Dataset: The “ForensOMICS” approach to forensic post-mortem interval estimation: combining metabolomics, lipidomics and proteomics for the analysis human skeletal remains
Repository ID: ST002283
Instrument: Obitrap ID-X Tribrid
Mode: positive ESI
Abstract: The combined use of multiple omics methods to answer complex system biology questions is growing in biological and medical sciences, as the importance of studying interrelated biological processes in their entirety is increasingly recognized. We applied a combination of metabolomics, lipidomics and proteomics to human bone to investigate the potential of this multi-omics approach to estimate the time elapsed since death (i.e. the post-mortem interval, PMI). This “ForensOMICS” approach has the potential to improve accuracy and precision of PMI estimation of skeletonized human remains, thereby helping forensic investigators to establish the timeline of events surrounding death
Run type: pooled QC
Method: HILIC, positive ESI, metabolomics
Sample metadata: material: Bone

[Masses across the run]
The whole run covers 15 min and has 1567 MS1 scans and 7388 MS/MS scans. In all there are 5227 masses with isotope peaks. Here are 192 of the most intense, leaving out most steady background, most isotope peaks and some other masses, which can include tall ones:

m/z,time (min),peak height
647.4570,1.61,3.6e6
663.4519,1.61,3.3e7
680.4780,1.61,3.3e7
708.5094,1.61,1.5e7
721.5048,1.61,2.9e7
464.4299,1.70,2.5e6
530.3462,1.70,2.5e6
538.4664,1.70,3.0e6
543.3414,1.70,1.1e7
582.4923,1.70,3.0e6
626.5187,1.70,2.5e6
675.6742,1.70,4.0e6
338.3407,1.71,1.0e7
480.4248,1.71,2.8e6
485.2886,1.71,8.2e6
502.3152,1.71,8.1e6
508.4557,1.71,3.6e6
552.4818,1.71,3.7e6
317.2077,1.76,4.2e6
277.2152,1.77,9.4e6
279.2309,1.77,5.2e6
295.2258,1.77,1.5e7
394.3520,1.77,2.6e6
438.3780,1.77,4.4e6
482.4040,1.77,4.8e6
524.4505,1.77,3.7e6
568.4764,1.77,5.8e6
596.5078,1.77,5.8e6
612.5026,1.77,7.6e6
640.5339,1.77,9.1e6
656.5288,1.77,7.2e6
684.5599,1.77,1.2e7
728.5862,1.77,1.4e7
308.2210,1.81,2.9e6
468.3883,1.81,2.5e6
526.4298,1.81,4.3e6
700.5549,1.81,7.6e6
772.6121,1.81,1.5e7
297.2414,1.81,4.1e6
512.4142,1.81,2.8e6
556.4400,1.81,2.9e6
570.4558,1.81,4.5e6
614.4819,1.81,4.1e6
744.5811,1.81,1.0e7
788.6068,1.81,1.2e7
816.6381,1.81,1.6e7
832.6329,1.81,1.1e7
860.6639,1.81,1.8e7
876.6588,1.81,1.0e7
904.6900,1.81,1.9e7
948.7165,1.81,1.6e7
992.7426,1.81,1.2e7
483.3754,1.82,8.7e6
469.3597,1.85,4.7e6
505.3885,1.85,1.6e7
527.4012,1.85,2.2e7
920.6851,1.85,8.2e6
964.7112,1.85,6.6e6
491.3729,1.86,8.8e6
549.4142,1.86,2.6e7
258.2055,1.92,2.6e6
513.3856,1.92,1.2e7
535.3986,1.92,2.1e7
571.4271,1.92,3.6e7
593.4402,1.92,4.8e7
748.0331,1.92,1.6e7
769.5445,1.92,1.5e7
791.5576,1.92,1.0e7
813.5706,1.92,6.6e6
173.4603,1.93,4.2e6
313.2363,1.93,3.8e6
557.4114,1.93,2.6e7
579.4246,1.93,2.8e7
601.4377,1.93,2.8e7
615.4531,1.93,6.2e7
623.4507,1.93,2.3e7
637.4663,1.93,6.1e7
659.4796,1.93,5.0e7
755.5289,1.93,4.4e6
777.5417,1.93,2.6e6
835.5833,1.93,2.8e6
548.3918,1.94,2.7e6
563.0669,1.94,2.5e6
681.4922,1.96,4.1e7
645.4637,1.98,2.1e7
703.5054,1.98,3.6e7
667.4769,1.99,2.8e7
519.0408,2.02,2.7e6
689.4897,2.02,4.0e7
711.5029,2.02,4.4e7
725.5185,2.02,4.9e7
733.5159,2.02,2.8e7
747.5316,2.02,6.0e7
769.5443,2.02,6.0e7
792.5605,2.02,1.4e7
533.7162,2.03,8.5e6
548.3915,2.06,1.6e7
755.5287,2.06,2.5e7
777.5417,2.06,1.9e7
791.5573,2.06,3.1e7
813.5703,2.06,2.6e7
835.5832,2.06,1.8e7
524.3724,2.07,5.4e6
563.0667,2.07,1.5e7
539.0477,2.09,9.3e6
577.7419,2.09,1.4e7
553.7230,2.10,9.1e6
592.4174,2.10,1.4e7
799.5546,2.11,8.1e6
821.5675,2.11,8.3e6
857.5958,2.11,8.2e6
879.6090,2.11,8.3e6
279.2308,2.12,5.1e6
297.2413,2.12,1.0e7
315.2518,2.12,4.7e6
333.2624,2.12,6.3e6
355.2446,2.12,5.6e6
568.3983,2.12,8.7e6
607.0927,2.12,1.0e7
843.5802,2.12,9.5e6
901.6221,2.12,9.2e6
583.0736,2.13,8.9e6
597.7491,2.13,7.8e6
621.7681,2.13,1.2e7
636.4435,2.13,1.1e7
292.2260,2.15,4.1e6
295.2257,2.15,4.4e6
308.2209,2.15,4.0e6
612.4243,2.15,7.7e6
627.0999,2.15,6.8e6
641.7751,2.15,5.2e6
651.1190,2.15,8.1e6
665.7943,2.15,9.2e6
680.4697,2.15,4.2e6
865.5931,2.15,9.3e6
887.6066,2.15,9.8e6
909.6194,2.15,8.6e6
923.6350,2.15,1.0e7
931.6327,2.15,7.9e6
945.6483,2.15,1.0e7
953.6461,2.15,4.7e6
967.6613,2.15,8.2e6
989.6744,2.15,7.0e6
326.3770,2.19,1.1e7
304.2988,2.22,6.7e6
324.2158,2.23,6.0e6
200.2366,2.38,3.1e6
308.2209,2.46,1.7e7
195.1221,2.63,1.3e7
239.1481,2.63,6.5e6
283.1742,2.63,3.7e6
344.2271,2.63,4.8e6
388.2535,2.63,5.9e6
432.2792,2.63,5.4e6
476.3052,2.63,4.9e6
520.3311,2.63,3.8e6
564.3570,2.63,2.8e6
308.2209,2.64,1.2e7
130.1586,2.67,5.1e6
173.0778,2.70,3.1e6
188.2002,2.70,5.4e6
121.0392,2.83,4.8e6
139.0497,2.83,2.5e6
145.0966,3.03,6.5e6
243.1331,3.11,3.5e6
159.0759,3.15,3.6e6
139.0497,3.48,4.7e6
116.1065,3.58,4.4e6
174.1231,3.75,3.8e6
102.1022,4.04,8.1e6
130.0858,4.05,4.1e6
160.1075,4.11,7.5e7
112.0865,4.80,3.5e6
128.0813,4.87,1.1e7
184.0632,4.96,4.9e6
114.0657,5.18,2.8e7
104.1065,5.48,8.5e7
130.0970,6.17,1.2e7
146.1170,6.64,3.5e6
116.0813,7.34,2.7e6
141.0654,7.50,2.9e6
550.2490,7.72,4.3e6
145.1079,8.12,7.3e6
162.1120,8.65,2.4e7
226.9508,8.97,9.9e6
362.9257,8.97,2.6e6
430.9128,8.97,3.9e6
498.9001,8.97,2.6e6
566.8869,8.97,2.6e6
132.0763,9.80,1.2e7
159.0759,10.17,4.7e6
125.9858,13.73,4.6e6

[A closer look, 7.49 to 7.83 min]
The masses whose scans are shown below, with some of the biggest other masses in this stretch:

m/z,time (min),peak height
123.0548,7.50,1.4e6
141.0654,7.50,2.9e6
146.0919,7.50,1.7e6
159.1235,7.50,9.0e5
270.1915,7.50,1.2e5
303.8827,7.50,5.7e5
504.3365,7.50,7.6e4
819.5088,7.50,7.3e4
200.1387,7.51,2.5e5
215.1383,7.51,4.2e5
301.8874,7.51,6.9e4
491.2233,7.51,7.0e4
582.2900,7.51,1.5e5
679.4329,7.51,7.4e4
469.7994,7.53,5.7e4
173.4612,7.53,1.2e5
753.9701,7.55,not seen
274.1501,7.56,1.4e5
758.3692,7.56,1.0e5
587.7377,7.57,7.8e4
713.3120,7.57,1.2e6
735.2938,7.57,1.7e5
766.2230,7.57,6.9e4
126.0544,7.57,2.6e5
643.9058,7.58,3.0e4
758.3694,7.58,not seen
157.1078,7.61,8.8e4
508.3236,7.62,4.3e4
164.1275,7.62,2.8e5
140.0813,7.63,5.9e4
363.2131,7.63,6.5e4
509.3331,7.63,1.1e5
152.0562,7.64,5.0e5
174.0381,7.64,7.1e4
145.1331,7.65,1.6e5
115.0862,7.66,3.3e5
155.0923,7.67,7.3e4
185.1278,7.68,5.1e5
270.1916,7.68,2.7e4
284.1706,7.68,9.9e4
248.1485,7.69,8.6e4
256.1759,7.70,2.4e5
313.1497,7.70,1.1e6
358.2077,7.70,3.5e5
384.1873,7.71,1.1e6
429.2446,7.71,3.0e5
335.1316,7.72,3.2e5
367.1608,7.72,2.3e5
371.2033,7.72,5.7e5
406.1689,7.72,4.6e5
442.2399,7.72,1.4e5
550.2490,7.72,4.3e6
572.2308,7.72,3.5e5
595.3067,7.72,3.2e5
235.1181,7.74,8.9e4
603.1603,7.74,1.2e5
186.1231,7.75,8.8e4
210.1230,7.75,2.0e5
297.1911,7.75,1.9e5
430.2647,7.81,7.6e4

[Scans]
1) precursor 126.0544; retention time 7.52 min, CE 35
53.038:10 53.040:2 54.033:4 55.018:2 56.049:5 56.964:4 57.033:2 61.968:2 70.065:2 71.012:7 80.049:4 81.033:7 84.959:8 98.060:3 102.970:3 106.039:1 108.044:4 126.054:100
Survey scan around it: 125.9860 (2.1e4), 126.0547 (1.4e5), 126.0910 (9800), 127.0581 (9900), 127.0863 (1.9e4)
Likely formula C6H7NO2 ([M+H]+, ion C6H8NO2+). Estimated probability 0.78.
Ranked candidates for C6H7NO2 [M+H]+: 7-methyl-4H-1,4-oxazepin-5-one, CC1=CC(=O)NC=CO1, p=0.09 | 2-methyl-4H-1,4-oxazepin-5-one, CC1=CNC(=O)C=CO1, p=0.06 | Cc1occc(=O)c1N (in silico), p=0.04 | 2-methyl-1,4-oxazepin-6-ol, CC1=CN=CC(O)=CO1, p=0.03 | Cc1c(N)occc1=O (in silico), p=0.03 | something else, p=0.75
Peak formulas, by exact mass: 53.038 = C4H5+ (C2H3NO2 lost) | 54.033 = C3H4N+ (C3H4O2 lost) | 55.018 = C3H3O+ (C3H5NO lost) | 56.049 = C3H6N+ (C3H2O2 lost) | 57.033 = C3H5O+ (C3H3NO lost) | 70.065 = C4H8N+ (C2O2 lost) | 71.012 = C3H3O2+ (C3H5N lost) | 80.049 = C5H6N+ (CH2O2 lost) | 81.033 = C5H5O+ (CH3NO lost) | 98.060 = C5H8NO+ (CO lost) | 108.044 = C6H6NO+ (H2O lost) | 126.054 = C6H8NO2+ (precursor)

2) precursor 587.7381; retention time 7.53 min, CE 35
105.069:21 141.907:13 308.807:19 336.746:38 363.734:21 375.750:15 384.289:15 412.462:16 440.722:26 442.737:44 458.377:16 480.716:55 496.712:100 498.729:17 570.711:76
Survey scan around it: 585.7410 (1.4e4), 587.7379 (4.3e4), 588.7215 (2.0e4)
Reads as inorganic or metal-containing ion. Estimated probability 0.80.

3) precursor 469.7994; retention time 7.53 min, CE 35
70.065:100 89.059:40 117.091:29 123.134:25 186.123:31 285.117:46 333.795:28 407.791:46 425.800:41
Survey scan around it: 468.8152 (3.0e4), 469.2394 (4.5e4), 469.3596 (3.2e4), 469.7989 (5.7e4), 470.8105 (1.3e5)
Not annotated. The spectrum may be mixed.

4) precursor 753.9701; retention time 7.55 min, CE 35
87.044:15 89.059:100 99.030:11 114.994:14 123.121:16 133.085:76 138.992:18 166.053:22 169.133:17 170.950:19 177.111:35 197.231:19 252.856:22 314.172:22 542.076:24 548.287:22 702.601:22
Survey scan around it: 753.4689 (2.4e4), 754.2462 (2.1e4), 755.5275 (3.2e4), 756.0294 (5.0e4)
No annotation.

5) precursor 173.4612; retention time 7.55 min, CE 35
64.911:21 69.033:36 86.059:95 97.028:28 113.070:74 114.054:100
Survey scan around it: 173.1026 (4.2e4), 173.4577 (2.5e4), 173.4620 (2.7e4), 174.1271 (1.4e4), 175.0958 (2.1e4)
Unknown. The spectrum may be mixed.

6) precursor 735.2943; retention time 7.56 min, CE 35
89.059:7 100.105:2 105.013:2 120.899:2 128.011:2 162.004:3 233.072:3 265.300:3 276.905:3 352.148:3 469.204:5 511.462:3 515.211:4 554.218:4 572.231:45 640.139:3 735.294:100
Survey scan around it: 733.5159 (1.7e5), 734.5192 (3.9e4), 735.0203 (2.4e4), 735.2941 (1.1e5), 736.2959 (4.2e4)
Best ion formula, uncertain: C34H44N6NaO11+. Estimated probability 0.66.
Peak formulas, by exact mass: 89.059 = C4H9O2+ | 352.148 = C16H22N3O6+ | 554.218 = C25H33N5NaO8+ | 735.294 = C34H44N6NaO11+ (precursor)

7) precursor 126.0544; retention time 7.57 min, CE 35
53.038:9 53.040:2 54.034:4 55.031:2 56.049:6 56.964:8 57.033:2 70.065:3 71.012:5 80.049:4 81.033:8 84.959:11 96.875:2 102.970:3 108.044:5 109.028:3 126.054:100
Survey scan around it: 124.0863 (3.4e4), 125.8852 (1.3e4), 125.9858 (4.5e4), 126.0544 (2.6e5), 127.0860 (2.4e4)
Likely formula C6H7NO2 ([M+H]+, ion C6H8NO2+). Estimated probability 0.79.
Ranked candidates for C6H7NO2 [M+H]+: 7-methyl-4H-1,4-oxazepin-5-one, CC1=CC(=O)NC=CO1, p=0.09 | 2-methyl-4H-1,4-oxazepin-5-one, CC1=CNC(=O)C=CO1, p=0.06 | Cc1occc(=O)c1N (in silico), p=0.04 | 2-methyl-1,4-oxazepin-6-ol, CC1=CN=CC(O)=CO1, p=0.03 | Cc1c(N)occc1=O (in silico), p=0.03 | something else, p=0.75
Peak formulas, by exact mass: 53.038 = C4H5+ (C2H3NO2 lost) | 54.034 = C3H4N+ (C3H4O2 lost) | 56.049 = C3H6N+ (C3H2O2 lost) | 57.033 = C3H5O+ (C3H3NO lost) | 70.065 = C4H8N+ (C2O2 lost) | 71.012 = C3H3O2+ (C3H5N lost) | 80.049 = C5H6N+ (CH2O2 lost) | 81.033 = C5H5O+ (CH3NO lost) | 108.044 = C6H6NO+ (H2O lost) | 109.028 = C6H5O2+ (NH3 lost) | 126.054 = C6H8NO2+ (precursor)

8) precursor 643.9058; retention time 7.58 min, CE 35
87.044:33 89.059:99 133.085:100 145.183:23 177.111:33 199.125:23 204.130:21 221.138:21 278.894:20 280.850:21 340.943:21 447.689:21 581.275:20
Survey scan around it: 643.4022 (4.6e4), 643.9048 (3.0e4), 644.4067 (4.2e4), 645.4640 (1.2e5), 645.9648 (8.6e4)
Not annotated. The spectrum may be mixed.

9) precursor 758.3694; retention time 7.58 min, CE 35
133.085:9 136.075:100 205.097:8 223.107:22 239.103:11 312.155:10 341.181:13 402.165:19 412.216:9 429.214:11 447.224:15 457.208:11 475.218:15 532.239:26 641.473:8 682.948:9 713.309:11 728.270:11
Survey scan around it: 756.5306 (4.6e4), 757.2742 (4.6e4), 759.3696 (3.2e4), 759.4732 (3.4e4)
Neutral losses: C2H7N to 713.309.

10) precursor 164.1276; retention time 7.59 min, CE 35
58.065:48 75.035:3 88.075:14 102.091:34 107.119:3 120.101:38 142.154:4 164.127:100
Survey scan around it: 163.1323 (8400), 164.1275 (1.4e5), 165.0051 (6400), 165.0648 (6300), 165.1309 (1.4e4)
[M]+ of C7H18NO3, probably tris(2-hydroxyethyl)-methylazanium, C[N+](CCO)(CCO)CCO. Estimated probability 0.75. Likely class: Organonitrogen compounds.
Ranked candidates for C7H18NO3 [M]+: tris(2-hydroxyethyl)-methylazanium, C[N+](CCO)(CCO)CCO, p=0.75 | something else, p=0.25
Peak formulas, by exact mass: 58.065 = C3H8N+ | 88.075 = C4H10NO+ (C3H8O2 lost) | 102.091 = C5H12NO+ (C2H6O2 lost) | 120.101 = C5H14NO2+ (C2H4O lost) | 164.127 = C7H18NO3+ (precursor)

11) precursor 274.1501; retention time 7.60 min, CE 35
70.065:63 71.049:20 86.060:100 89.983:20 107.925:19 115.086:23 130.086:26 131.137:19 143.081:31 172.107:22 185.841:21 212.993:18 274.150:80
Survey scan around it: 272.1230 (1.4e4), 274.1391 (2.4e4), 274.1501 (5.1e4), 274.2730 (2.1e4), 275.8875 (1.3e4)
Best ion formula, uncertain: C10H20N5O4+. Estimated probability 0.80.
Peak formulas, by exact mass: 70.065 = C4H8N+ | 71.049 = C4H7O+ | 86.060 = C4H8NO+ | 115.086 = C5H11N2O+ | 130.086 = C6H12NO2+ | 143.081 = C6H11N2O2+ | 172.107 = C7H14N3O2+ | 274.150 = C10H20N5O4+ (precursor)

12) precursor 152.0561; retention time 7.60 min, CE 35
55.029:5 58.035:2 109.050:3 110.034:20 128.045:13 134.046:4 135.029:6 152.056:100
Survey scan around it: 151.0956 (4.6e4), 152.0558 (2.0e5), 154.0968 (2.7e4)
[M+H]+ of guanine (C5H5N5O); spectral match. Nc1nc(=O)c2[nH]cnc2[nH]1. Belongs to Organoheterocyclic compounds / Imidazopyrimidines.
Peak formulas, by exact mass: 109.050 = C4H5N4+ (HNCO lost) | 110.034 = C4H4N3O+ (CH2N2 lost) | 134.046 = C5H4N5+ (H2O lost) | 135.029 = C5H3N4O+ (NH3 lost) | 152.056 = C5H6N5O+ (precursor)

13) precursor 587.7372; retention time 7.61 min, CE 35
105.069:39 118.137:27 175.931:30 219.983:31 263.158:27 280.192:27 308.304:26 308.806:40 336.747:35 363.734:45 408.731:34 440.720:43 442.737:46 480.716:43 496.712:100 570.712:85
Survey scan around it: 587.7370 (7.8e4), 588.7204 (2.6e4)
Reads as inorganic or metal-containing ion. Estimated probability 0.80.

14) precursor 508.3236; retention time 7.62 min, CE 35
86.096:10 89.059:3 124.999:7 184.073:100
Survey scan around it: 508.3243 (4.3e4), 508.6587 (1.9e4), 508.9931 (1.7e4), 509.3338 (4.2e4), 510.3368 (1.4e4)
Ranked ion formulas (unconfirmed): C26H47NNaO7+ 0.12.

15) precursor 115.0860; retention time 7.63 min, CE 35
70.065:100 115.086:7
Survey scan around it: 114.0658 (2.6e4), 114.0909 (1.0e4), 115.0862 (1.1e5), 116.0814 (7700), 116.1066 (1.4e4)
Likely formula C5H10N2O ([M+H]+, ion C5H11N2O+). Estimated probability 0.75. Likely class: Carboxylic acids and derivatives.
Ranked candidates: 3-aminopiperidin-2-one, NC1CCCNC1=O as [M+H]+, p=0.33 | Ornithine, NCCCC(N)C(=O)O as [M+H-H2O]+, p=0.18 | something else, p=0.49
Peak formulas, by exact mass: 70.065 = C4H8N+ (CH3NO lost) | 115.086 = C5H11N2O+ (precursor)

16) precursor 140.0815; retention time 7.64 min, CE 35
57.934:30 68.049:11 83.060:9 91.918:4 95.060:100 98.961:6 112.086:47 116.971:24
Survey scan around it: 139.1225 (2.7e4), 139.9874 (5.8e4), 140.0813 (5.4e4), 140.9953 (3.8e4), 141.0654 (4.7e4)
Likely formula C6H9N3O ([M+H]+, ion C6H10N3O+). Estimated probability 0.76. The spectrum may be mixed.
Ranked candidates for C6H9N3O [M+H]+: N-[2-(1H-imidazol-5-yl)ethyl]formamide, O=CNCCc1cnc[nH]1, p=0.35 | something else, p=0.65
Peak formulas, by exact mass: 68.049 = C4H6N+ (C2H4N2O lost) | 83.060 = C4H7N2+ (C2H3NO lost) | 95.060 = C5H7N2+ (CH3NO lost) | 112.086 = C5H10N3+ (CO lost)

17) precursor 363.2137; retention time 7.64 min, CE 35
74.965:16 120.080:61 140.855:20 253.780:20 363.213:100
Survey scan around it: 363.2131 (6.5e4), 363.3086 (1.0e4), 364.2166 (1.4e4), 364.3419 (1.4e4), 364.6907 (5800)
Likely formula C17H26N6O3 ([M+H]+, ion C17H27N6O3+). This scan alone may not settle the call. Estimated probability 0.89.
Ranked candidates for C17H26N6O3 [M+H]+: NC(=O)C(Cc1ccccc1)NC(=O)CNC(=O)CCCCN=C(N)N (in silico), p=0.16 | something else, p=0.84
Peak formulas, by exact mass: 120.080 = C8H10N+ | 363.213 = C17H27N6O3+ (precursor)

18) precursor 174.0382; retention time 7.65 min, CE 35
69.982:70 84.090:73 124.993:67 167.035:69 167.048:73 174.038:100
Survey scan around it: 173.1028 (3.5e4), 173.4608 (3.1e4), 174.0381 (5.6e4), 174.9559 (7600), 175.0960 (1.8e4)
Appears at about the same time as scan 12, and the two masses fit one molecule, C5H5N5O, as [M+H]+ there and [M+Na]+ here. That would make the ion C5H5N5NaO+.

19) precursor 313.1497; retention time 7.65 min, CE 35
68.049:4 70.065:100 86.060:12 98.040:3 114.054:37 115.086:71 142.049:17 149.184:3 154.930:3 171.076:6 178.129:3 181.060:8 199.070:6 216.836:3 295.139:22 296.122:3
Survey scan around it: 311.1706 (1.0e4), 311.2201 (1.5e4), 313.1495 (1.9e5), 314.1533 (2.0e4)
The ion is C13H21N4O5+. Estimated probability 1.00. Likely class: Carboxylic acids and derivatives.
Peak formulas, by exact mass: 68.049 = C4H6N+ | 70.065 = C4H8N+ | 86.060 = C4H8NO+ | 114.054 = C5H8NO2+ | 115.086 = C5H11N2O+ | 142.049 = C6H8NO3+ | 171.076 = C7H11N2O3+ | 181.060 = C8H9N2O3+ | 199.070 = C8H11N2O4+ | 295.139 = C13H19N4O4+ (H2O lost)

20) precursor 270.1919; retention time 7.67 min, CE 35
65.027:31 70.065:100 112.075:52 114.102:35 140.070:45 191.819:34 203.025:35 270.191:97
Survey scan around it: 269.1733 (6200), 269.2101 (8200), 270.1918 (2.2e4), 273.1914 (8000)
Likely formula C12H23N5O2 ([M+H]+, ion C12H24N5O2+). Estimated probability 0.96. Likely class: Carboxylic acids and derivatives.
Ranked candidates for C12H23N5O2 [M+H]+: CC(=O)N1CCCC1C(=O)NCCCCNC(=N)N (in silico), p=0.14 | something else, p=0.86
Peak formulas, by exact mass: 70.065 = C4H8N+ | 112.075 = C6H10NO+ | 114.102 = C5H12N3+ | 140.070 = C7H10NO2+ | 270.191 = C12H24N5O2+ (precursor)

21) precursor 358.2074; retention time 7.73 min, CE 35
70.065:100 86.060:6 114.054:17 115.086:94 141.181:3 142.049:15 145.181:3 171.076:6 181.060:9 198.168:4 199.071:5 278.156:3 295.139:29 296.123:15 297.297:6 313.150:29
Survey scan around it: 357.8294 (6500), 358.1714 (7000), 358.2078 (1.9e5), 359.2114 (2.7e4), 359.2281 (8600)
Best ion formula, uncertain: C15H28N5O5+. This scan alone may not settle the call. Estimated probability 0.70.
Peak formulas, by exact mass: 70.065 = C4H8N+ | 86.060 = C4H8NO+ | 114.054 = C5H8NO2+ | 115.086 = C5H11N2O+ | 142.049 = C6H8NO3+ | 171.076 = C7H11N2O3+ | 181.060 = C8H9N2O3+ | 199.071 = C8H11N2O4+ | 295.139 = C13H19N4O4+ | 313.150 = C13H21N4O5+ (C2H7N lost)

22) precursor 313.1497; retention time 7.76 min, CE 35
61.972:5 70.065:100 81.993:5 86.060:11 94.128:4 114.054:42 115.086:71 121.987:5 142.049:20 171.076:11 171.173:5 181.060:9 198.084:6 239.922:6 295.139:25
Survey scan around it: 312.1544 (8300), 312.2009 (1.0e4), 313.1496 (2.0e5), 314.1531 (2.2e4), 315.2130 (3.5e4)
The ion is C13H21N4O5+. Estimated probability 1.00. Likely class: Carboxylic acids and derivatives.
Peak formulas, by exact mass: 70.065 = C4H8N+ | 81.993 = C3NO2+ | 86.060 = C4H8NO+ | 114.054 = C5H8NO2+ | 115.086 = C5H11N2O+ | 142.049 = C6H8NO3+ | 171.076 = C7H11N2O3+ | 181.060 = C8H9N2O3+ | 295.139 = C13H19N4O4+ (H2O lost)

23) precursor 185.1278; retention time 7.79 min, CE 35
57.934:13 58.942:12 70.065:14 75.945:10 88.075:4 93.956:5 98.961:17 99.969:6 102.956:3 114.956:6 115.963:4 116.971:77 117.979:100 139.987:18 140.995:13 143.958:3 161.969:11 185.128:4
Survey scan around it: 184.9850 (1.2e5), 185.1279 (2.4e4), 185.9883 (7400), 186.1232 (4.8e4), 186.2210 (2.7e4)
Likely formula C9H16N2O2 ([M+H]+, ion C9H17N2O2+). Some main peaks are unassigned, so the spectrum may be mixed. The spectrum may be mixed.

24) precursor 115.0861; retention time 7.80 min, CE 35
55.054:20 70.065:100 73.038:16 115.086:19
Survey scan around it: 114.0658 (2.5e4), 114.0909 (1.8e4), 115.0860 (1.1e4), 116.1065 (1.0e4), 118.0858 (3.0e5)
Likely formula C5H10N2O ([M+H]+, ion C5H11N2O+). Estimated probability 0.81. The spectrum may be mixed.
Ranked candidates for C5H10N2O [M+H]+: 1,3-diazepan-2-one, O=C1NCCCCN1, p=0.14 | 3-aminopiperidin-2-one, NC1CCCNC1=O, p=0.09 | prolinamide, NC(=O)C1CCCN1, p=0.09 | something else, p=0.68
Peak formulas, by exact mass: 55.054 = C4H7+ (CH4N2O lost) | 70.065 = C4H8N+ (CH3NO lost) | 73.038 = C2H5N2O+ (C3H6 lost) | 115.086 = C5H11N2O+ (precursor)

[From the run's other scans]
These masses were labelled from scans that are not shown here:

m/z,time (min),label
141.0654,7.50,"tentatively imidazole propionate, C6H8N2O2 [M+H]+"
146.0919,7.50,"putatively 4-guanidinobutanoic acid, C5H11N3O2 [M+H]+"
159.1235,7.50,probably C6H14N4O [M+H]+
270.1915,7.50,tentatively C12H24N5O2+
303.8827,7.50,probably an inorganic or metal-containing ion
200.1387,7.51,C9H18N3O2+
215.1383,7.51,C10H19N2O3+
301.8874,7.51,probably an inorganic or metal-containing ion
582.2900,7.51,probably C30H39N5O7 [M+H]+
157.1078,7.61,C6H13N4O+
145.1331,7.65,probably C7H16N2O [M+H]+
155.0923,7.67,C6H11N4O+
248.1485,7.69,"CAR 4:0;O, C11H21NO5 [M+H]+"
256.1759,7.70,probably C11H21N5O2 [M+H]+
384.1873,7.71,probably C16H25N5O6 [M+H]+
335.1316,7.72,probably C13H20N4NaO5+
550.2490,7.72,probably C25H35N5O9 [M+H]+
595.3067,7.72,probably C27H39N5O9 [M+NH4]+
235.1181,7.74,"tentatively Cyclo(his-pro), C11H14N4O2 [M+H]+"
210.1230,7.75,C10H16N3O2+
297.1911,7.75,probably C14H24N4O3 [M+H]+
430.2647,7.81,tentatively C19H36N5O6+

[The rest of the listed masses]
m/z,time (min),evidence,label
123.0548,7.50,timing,probably [M+H-H2O]+ of the molecule that gives 141.0654 (tentatively imidazole propionate)
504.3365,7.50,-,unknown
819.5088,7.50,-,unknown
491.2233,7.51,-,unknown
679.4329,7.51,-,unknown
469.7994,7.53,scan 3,unknown
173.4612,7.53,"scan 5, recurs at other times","unknown (perhaps background, or a peak's tail)"
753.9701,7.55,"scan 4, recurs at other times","unknown (perhaps background, or a peak's tail)"
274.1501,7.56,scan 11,tentatively C10H20N5O4+
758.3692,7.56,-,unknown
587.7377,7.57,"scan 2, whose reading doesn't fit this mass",unknown
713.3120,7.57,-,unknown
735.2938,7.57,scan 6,tentatively C34H44N6NaO11+
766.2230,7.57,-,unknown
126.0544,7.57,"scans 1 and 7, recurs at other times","probably C6H7NO2 [M+H]+ (perhaps background, or a peak's tail)"
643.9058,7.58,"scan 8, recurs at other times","unknown (perhaps background, or a peak's tail)"
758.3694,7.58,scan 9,unknown
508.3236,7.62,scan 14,unknown
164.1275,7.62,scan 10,"likely tris(2-hydroxyethyl)-methylazanium, C7H18NO3 [M]+, usually a lab contaminant"
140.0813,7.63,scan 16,probably C6H9N3O [M+H]+ (the spectrum may be mixed)
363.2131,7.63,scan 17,probably C17H26N6O3 [M+H]+
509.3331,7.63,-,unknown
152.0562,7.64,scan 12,"putatively guanine, C5H5N5O [M+H]+"
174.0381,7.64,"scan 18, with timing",probably [M+Na]+ of the molecule that gives 152.0562 (putatively guanine)
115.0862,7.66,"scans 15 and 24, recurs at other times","probably C5H10N2O [M+H]+ (perhaps background, or a peak's tail)"
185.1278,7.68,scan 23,probably C9H16N2O2 [M+H]+ (the spectrum may be mixed)
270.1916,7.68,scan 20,probably C12H23N5O2 [M+H]+
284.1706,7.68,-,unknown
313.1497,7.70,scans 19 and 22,C13H21N4O5+
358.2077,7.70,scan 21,tentatively C15H28N5O5+
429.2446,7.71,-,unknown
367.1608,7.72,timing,probably [M+H-NH3]+ of the molecule that gives 384.1873 (C16H25N5O6)
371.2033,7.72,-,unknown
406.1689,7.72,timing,probably [M+Na]+ of the molecule that gives 384.1873 (C16H25N5O6)
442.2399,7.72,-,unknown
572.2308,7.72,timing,probably [M+Na]+ of the molecule that gives 550.2490 (C25H35N5O9)
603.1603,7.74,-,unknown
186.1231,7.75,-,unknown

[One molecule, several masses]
- At 7.50 min, 2 masses probably come from one molecule, tentatively imidazole propionate (C6H8N2O2): 141.0654 [M+H]+ and 123.0548 [M+H-H2O]+.
- At 7.64 min, 2 masses probably come from one molecule, putatively guanine (C5H5N5O): 152.0562 [M+H]+ and 174.0381 [M+Na]+.
- At 7.71 min, 3 masses probably come from one molecule, C16H25N5O6: 384.1873 [M+H]+, 406.1689 [M+Na]+ and 367.1608 [M+H-NH3]+.
- At 7.72 min, 2 masses probably come from one molecule, C25H35N5O9: 550.2490 [M+H]+ and 572.2308 [M+Na]+.